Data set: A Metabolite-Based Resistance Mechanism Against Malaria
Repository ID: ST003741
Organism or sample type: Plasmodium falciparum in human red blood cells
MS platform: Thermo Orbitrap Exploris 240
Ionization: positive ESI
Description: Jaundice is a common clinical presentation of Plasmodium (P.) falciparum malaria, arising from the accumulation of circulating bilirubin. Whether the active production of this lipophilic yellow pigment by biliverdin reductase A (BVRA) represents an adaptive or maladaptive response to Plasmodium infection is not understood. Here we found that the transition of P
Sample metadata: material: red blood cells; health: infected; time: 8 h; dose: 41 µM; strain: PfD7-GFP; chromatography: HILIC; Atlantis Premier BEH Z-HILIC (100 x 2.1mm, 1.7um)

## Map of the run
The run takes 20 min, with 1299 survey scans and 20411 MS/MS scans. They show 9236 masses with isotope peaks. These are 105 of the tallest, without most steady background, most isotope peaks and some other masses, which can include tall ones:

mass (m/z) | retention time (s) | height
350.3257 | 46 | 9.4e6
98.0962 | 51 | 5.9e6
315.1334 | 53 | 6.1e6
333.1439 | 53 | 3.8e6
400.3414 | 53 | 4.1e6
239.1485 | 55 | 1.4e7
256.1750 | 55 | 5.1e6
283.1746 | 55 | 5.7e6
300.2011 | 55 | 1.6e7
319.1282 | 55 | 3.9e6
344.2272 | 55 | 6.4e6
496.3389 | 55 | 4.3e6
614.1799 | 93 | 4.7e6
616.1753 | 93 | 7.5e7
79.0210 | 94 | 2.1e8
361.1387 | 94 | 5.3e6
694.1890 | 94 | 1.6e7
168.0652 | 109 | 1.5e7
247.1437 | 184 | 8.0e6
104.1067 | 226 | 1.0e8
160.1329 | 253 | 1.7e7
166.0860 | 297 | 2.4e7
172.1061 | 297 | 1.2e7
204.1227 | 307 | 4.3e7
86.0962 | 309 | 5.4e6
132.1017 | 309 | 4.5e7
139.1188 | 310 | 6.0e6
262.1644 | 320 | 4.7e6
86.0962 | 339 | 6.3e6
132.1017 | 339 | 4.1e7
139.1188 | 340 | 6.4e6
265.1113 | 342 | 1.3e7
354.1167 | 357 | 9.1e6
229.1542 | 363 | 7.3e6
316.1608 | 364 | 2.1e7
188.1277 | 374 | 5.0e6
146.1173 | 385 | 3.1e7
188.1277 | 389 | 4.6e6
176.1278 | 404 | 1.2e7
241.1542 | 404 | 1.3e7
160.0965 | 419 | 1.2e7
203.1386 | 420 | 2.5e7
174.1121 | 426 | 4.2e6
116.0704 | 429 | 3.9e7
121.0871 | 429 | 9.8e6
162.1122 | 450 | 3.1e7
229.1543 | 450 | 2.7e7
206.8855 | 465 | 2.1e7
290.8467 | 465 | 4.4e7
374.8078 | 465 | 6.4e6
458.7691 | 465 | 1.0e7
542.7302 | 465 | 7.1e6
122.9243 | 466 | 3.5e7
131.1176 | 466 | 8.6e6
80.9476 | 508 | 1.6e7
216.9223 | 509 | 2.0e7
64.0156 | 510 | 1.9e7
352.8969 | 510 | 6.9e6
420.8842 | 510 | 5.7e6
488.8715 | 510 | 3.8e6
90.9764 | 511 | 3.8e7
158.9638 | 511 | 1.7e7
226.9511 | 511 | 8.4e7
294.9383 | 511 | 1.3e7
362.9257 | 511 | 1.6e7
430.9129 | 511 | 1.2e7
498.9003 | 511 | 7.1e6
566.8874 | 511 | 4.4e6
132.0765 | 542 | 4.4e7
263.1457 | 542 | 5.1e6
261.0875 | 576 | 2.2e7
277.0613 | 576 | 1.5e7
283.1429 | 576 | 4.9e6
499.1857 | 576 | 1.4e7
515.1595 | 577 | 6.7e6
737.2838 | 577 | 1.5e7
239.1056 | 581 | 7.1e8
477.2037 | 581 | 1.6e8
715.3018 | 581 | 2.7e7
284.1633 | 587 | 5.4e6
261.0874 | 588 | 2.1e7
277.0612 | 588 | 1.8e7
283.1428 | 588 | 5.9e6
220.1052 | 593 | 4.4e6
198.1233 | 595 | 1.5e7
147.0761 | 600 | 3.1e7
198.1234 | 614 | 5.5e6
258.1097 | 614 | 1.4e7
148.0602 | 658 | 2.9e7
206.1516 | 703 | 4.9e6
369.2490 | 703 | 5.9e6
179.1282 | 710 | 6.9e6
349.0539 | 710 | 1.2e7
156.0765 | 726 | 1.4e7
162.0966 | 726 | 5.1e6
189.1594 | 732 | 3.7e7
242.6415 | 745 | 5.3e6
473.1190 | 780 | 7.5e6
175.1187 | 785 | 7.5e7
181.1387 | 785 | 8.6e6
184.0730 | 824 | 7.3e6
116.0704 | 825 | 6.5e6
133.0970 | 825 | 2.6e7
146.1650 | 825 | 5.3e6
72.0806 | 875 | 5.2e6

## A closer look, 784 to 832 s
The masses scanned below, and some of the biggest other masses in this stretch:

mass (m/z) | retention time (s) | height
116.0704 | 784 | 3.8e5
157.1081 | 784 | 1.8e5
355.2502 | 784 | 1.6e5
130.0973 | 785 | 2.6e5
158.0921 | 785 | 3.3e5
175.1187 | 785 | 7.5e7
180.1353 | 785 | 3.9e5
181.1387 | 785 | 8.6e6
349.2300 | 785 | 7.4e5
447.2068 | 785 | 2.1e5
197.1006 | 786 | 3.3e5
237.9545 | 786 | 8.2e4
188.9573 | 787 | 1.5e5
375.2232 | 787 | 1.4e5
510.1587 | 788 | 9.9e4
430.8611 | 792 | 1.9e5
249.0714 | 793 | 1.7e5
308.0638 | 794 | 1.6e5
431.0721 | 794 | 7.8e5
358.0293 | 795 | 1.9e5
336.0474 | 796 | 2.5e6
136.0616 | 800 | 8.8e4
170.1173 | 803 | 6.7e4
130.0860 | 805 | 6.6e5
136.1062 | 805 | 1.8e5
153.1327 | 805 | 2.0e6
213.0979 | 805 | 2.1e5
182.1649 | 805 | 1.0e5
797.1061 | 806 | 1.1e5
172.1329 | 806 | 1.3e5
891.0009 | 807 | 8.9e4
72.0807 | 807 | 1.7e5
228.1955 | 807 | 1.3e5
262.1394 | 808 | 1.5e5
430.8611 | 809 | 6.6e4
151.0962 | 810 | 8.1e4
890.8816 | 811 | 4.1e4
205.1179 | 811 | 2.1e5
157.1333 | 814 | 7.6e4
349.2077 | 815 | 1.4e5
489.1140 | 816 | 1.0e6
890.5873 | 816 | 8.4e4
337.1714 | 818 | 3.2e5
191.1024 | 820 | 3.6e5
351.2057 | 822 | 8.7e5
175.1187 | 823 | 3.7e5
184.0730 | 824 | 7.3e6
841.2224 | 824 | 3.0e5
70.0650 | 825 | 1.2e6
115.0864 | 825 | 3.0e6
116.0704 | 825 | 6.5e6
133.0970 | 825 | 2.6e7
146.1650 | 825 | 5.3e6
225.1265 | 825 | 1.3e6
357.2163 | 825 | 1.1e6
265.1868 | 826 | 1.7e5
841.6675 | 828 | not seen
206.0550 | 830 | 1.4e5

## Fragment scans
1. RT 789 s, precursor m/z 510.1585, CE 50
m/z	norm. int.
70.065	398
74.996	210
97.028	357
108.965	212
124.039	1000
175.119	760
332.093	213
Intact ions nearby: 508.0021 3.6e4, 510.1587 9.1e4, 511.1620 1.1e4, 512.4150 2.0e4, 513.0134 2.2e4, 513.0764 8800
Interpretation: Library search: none. No formula scored well. Fragments with one fitting formula: 124.039 C6H6NO2+, 97.028 C5H5O2+, 70.065 C4H8N+. Often a marker: 70.065 (proline immonium); isomers are possible.

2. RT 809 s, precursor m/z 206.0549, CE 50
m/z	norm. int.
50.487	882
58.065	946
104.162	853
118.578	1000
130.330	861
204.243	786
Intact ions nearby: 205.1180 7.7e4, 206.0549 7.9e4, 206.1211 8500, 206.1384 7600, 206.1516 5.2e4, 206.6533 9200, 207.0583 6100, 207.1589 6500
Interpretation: The ion is C5H14NNaO4P+. Another ion of the same compound would help confirm this. Much of the strong signal is not assigned to this ion. The spectrum may be mixed.

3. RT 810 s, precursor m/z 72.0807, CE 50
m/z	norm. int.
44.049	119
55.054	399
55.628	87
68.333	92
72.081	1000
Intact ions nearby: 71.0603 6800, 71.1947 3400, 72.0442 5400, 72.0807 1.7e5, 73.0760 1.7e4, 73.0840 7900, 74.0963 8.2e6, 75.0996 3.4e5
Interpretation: C4H10N+; most likely C4H9N as [M+H]+. No structure assigned.
Chance of each structure:
  Pyrrolidine, C1CCNC1 as [M+H]+: 22%
  1-aminobutan-2-ol, CCC(O)CN as [M+H-H2O]+: 3%
  not listed: 75%
Assigned peaks:
  72.081 = C4H10N+ precursor
  55.054 = C4H7+
  44.049 = C2H6N+

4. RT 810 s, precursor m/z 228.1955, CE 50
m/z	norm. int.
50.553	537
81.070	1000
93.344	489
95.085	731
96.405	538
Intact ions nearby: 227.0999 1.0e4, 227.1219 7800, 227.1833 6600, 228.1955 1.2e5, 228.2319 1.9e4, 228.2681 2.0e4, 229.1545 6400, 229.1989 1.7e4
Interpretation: The ion is C13H26NO2+.
Assigned peaks:
  95.085 = C7H11+
  81.070 = C6H9+

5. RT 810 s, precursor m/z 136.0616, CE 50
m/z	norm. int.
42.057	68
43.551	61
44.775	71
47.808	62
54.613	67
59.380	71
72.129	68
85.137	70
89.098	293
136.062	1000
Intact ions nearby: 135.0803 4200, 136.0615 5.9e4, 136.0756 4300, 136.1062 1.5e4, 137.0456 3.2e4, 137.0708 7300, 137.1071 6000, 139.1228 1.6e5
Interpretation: The ion is C5H6N5+. This scan alone may not settle the call.

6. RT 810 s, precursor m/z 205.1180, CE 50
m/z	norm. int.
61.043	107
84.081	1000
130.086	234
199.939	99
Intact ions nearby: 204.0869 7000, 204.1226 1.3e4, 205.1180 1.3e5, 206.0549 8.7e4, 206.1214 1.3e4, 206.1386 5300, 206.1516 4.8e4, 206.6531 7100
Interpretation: C8H17N2O4+; most likely C8H16N2O4 as [M+H]+. No structure assigned.
Chance of each structure for C8H16N2O4 [M+H]+:
  CML - carboxymethyl lysine, NC(CCCCNCC(=O)O)C(=O)O: 49%
  not listed: 51%
Assigned peaks:
  130.086 = C6H12NO2+
  84.081 = C5H10N+

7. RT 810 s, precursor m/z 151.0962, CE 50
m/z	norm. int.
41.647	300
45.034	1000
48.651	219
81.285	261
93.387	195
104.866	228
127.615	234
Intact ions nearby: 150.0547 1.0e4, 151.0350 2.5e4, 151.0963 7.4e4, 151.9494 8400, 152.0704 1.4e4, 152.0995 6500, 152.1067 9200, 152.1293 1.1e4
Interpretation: The ion is C6H15O4+. This scan alone may not settle the call. Much of the strong signal is not assigned to this ion.

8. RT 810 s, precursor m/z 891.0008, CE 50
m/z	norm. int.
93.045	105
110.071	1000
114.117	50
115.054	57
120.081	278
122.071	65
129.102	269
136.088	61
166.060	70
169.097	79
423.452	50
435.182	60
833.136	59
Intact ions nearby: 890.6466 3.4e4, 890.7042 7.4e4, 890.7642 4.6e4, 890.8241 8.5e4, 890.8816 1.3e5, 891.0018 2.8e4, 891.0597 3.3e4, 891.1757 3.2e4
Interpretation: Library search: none. No formula scored well. Fragments with one fitting formula: 169.097 C8H13N2O2+, 129.102 C6H13N2O+, 122.071 C6H8N3+, 120.081 C8H10N+, 115.054 C9H7+, 110.071 C5H8N3+. Often a marker: 120.081 (phenylalanine immonium), 110.071 (histidine immonium); isomers are possible. The spectrum may be mixed.

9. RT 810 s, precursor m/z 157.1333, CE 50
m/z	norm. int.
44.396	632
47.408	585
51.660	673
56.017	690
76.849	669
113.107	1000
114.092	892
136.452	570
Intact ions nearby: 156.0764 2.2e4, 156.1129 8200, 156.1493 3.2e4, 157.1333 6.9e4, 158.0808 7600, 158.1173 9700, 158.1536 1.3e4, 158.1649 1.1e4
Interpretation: C8H17N2O+; most likely C8H16N2O as [M+H]+. No structure assigned. Much of the strong signal is not assigned to this ion.

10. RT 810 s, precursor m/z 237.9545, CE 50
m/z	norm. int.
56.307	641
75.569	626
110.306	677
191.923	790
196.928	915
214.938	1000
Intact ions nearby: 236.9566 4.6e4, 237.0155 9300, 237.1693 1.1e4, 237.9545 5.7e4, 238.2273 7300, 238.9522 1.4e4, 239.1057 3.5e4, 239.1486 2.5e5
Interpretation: Reads as inorganic or metal-containing ion. This scan alone may not settle the call.

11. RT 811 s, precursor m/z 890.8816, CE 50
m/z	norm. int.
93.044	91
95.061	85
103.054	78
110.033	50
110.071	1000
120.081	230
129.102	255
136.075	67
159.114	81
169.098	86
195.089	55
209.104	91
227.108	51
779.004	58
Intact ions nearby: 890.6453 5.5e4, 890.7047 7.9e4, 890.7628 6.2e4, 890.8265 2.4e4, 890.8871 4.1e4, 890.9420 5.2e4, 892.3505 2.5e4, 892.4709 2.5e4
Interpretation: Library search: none. No formula scored well. Fragments with one fitting formula: 136.075 C8H10NO+, 129.102 C6H13N2O+, 120.081 C8H10N+, 110.071 C5H8N3+, 103.054 C8H7+, 95.061 C5H7N2+, 93.044 C5H5N2+. Often a marker: 120.081 (phenylalanine immonium), 110.071 (histidine immonium); isomers are possible. The spectrum may be mixed.

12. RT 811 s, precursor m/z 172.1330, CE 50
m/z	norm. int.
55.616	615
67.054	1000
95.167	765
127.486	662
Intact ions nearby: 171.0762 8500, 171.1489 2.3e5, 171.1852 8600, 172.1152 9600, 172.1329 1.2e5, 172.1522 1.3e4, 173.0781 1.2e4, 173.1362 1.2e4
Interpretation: The ion is C9H18NO2+. This scan alone may not settle the call. Much of the strong signal is not assigned to this ion.

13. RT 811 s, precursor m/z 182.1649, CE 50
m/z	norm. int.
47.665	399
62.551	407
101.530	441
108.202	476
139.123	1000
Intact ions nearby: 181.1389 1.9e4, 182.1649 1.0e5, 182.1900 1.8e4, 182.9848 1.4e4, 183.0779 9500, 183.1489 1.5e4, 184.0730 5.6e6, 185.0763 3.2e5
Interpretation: The ion is C10H20N3+. This scan alone may not settle the call. Much of the strong signal is not assigned to this ion.

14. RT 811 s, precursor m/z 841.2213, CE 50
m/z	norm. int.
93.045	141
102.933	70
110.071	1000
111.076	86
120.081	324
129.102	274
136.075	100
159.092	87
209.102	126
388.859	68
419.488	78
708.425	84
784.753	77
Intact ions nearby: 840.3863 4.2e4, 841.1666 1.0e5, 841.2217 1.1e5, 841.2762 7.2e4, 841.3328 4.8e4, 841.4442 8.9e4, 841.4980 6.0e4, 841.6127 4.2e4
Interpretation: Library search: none. No formula scored well. Fragments with one fitting formula: 159.092 C10H11N2+, 136.075 C8H10NO+, 129.102 C6H13N2O+, 120.081 C8H10N+, 110.071 C5H8N3+, 93.045 C5H5N2+. Often a marker: 120.081 (phenylalanine immonium), 110.071 (histidine immonium); isomers are possible. The spectrum may be mixed.

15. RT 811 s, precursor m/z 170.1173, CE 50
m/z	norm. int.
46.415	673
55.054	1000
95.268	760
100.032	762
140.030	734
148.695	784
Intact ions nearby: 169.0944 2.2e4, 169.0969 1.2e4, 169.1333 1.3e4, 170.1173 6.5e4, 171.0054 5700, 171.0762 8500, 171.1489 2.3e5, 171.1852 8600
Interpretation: The ion is C9H16NO2+. Much of the strong signal is not assigned to this ion.

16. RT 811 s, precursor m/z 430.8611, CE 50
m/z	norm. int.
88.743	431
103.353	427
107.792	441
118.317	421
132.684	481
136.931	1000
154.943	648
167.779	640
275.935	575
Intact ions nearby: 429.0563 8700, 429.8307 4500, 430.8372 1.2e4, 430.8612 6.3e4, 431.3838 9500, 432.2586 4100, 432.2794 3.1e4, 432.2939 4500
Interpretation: Reads as inorganic or metal-containing ion.

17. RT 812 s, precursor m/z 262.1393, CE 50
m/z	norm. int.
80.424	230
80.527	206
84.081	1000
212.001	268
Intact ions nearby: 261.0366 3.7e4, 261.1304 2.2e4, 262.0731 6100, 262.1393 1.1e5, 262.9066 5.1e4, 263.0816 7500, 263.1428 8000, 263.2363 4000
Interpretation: C10H20N3O5+; most likely C10H19N3O5 as [M+H]+. No structure assigned. This scan alone may not settle the call.
Chance of each structure for C10H19N3O5 [M+H]+:
  Alpha-Aspartyl-lysine, NCCCCC(NC(=O)C(N)CC(=O)O)C(=O)O: 26%
  not listed: 74%
Assigned peaks:
  84.081 = C5H10N+

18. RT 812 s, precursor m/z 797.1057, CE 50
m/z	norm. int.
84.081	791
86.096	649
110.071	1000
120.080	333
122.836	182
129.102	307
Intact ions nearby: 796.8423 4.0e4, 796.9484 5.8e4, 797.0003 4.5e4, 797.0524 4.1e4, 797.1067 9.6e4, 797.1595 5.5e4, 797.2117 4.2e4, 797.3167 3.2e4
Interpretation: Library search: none. No formula scored well. Fragments with one fitting formula: 129.102 C6H13N2O+, 120.080 C8H10N+, 110.071 C5H8N3+, 86.096 C5H12N+, 84.081 C5H10N+. Often a marker: 120.080 (phenylalanine immonium), 110.071 (histidine immonium), 86.096 (leucine or isoleucine immonium); isomers are possible. The spectrum may be mixed.

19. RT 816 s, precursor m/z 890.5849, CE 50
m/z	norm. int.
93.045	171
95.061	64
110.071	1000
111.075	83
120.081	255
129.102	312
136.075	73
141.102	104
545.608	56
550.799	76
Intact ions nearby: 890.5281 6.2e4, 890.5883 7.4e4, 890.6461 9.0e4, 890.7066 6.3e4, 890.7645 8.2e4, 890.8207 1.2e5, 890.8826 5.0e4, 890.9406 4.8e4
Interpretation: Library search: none. No formula scored well. Fragments with one fitting formula: 141.102 C7H13N2O+, 136.075 C8H10NO+, 129.102 C6H13N2O+, 120.081 C8H10N+, 110.071 C5H8N3+, 95.061 C5H7N2+, 93.045 C5H5N2+. Often a marker: 120.081 (phenylalanine immonium), 110.071 (histidine immonium); isomers are possible. The spectrum may be mixed.

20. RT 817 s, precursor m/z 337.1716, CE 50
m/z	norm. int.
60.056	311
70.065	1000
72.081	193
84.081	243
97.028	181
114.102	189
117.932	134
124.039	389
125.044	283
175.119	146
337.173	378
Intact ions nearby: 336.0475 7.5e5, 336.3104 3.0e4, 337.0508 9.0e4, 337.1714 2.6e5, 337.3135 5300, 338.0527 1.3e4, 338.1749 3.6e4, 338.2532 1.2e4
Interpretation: C12H25N4O7+; most likely C12H24N4O7 as [M+H]+. No structure assigned.
Chance of each structure for C12H24N4O7 [M+H]+:
  NC(N)=NCCCC(NCC(=O)C(O)C(O)C(O)CO)C(=O)O: 4%
  N2-Fructopyranosylarginine, N=C(N)NCCCC(NCC1(O)OCC(O)C(O)C1O)C(=O)O: 4%
  NC(N)=NCCCC(N)C(=O)OCC1OC(O)C(O)C(O)C1O: 4%
  not listed: 88%
Assigned peaks:
  337.173 = C12H25N4O7+ precursor
  175.119 = C6H15N4O2+
  125.044 = C3H9O5+
  124.039 = C6H6NO2+
  114.102 = C5H12N3+
  97.028 = C5H5O2+
  84.081 = C5H10N+
  72.081 = C4H10N+
  70.065 = C4H8N+

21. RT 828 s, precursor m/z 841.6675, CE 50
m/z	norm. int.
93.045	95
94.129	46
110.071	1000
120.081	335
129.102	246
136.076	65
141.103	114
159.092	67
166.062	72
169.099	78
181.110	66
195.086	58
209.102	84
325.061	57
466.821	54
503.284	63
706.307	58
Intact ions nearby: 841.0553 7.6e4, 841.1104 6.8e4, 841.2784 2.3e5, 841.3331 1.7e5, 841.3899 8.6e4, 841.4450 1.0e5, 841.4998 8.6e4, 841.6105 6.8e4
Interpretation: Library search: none. No formula scored well. Fragments with one fitting formula: 136.076 C8H10NO+, 129.102 C6H13N2O+, 120.081 C8H10N+, 110.071 C5H8N3+, 93.045 C5H5N2+. Often a marker: 120.081 (phenylalanine immonium), 110.071 (histidine immonium); isomers are possible.

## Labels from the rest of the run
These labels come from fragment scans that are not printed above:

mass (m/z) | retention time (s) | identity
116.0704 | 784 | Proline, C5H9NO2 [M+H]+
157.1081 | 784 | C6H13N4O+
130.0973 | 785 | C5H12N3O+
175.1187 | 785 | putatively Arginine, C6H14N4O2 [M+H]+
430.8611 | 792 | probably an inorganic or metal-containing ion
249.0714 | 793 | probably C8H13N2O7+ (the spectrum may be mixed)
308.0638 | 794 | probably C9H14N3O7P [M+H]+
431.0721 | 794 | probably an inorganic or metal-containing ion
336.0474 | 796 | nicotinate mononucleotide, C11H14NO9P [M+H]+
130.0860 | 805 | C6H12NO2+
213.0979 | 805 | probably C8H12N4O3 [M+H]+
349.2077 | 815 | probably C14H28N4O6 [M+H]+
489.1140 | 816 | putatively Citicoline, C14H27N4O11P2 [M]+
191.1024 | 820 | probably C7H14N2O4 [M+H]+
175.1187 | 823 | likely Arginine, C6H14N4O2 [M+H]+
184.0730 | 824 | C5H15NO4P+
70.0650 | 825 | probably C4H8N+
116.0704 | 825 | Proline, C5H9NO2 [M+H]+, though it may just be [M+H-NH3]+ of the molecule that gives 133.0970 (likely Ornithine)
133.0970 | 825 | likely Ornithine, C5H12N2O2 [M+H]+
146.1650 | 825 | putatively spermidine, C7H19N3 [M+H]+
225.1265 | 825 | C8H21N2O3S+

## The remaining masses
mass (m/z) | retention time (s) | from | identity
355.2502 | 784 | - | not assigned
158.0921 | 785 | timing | probably [M+H-NH3]+ of the molecule that gives 175.1187 (putatively Arginine)
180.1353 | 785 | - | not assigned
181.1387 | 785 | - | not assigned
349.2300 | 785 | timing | probably [2M+H]+ of the molecule that gives 175.1187 (putatively Arginine)
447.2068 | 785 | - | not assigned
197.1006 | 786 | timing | probably [M+Na]+ of the molecule that gives 175.1187 (putatively Arginine)
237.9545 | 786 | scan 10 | probably an inorganic or metal-containing ion
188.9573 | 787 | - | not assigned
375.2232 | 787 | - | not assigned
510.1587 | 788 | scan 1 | not assigned
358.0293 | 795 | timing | probably [M+Na]+ of the molecule that gives 336.0474 (nicotinate mononucleotide)
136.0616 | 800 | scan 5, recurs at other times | probably C5H6N5+ (perhaps background, or a peak's tail)
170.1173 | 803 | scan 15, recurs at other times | probably C9H16NO2+ (the spectrum may be mixed) (perhaps background, or a peak's tail)
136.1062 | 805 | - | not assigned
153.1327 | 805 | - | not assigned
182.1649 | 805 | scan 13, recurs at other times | probably C10H20N3+ (the spectrum may be mixed) (perhaps background, or a peak's tail)
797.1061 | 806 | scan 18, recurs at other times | not assigned (perhaps background, or a peak's tail)
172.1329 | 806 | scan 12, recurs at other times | probably C9H18NO2+ (the spectrum may be mixed) (perhaps background, or a peak's tail)
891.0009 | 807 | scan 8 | not assigned
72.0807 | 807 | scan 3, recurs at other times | probably C4H9N [M+H]+ (perhaps background, or a peak's tail)
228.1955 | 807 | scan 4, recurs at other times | C13H26NO2+ (perhaps background, or a peak's tail)
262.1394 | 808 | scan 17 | probably C10H19N3O5 [M+H]+
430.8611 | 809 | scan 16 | probably an inorganic or metal-containing ion
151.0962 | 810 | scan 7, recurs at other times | probably C6H15O4+ (the spectrum may be mixed) (perhaps background, or a peak's tail)
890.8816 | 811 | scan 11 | not assigned
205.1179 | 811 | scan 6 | probably C8H16N2O4 [M+H]+
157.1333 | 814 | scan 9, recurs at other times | probably C8H16N2O [M+H]+ (the spectrum may be mixed) (perhaps background, or a peak's tail)
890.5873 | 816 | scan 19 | not assigned
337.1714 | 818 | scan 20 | probably C12H24N4O7 [M+H]+
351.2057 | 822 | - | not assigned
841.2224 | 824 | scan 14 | not assigned
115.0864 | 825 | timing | probably [M+H-H2O]+ of the molecule that gives 133.0970 (likely Ornithine)
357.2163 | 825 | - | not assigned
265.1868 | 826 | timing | probably [2M+H]+ of the molecule that gives 133.0970 (likely Ornithine)
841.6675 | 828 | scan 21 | not assigned
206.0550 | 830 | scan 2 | probably C5H14NNaO4P+ (the spectrum may be mixed)

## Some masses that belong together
- At 785 s, 4 masses probably come from one molecule, putatively Arginine (C6H14N4O2): 175.1187 [M+H]+, 197.1006 [M+Na]+, 349.2300 [2M+H]+ and 158.0921 [M+H-NH3]+.
- At 796 s, 2 masses probably come from one molecule, nicotinate mononucleotide (C11H14NO9P): 336.0474 [M+H]+ and 358.0293 [M+Na]+.
- At 825 s, 3 masses probably come from one molecule, likely Ornithine (C5H12N2O2): 133.0970 [M+H]+, 115.0864 [M+H-H2O]+ and 265.1868 [2M+H]+.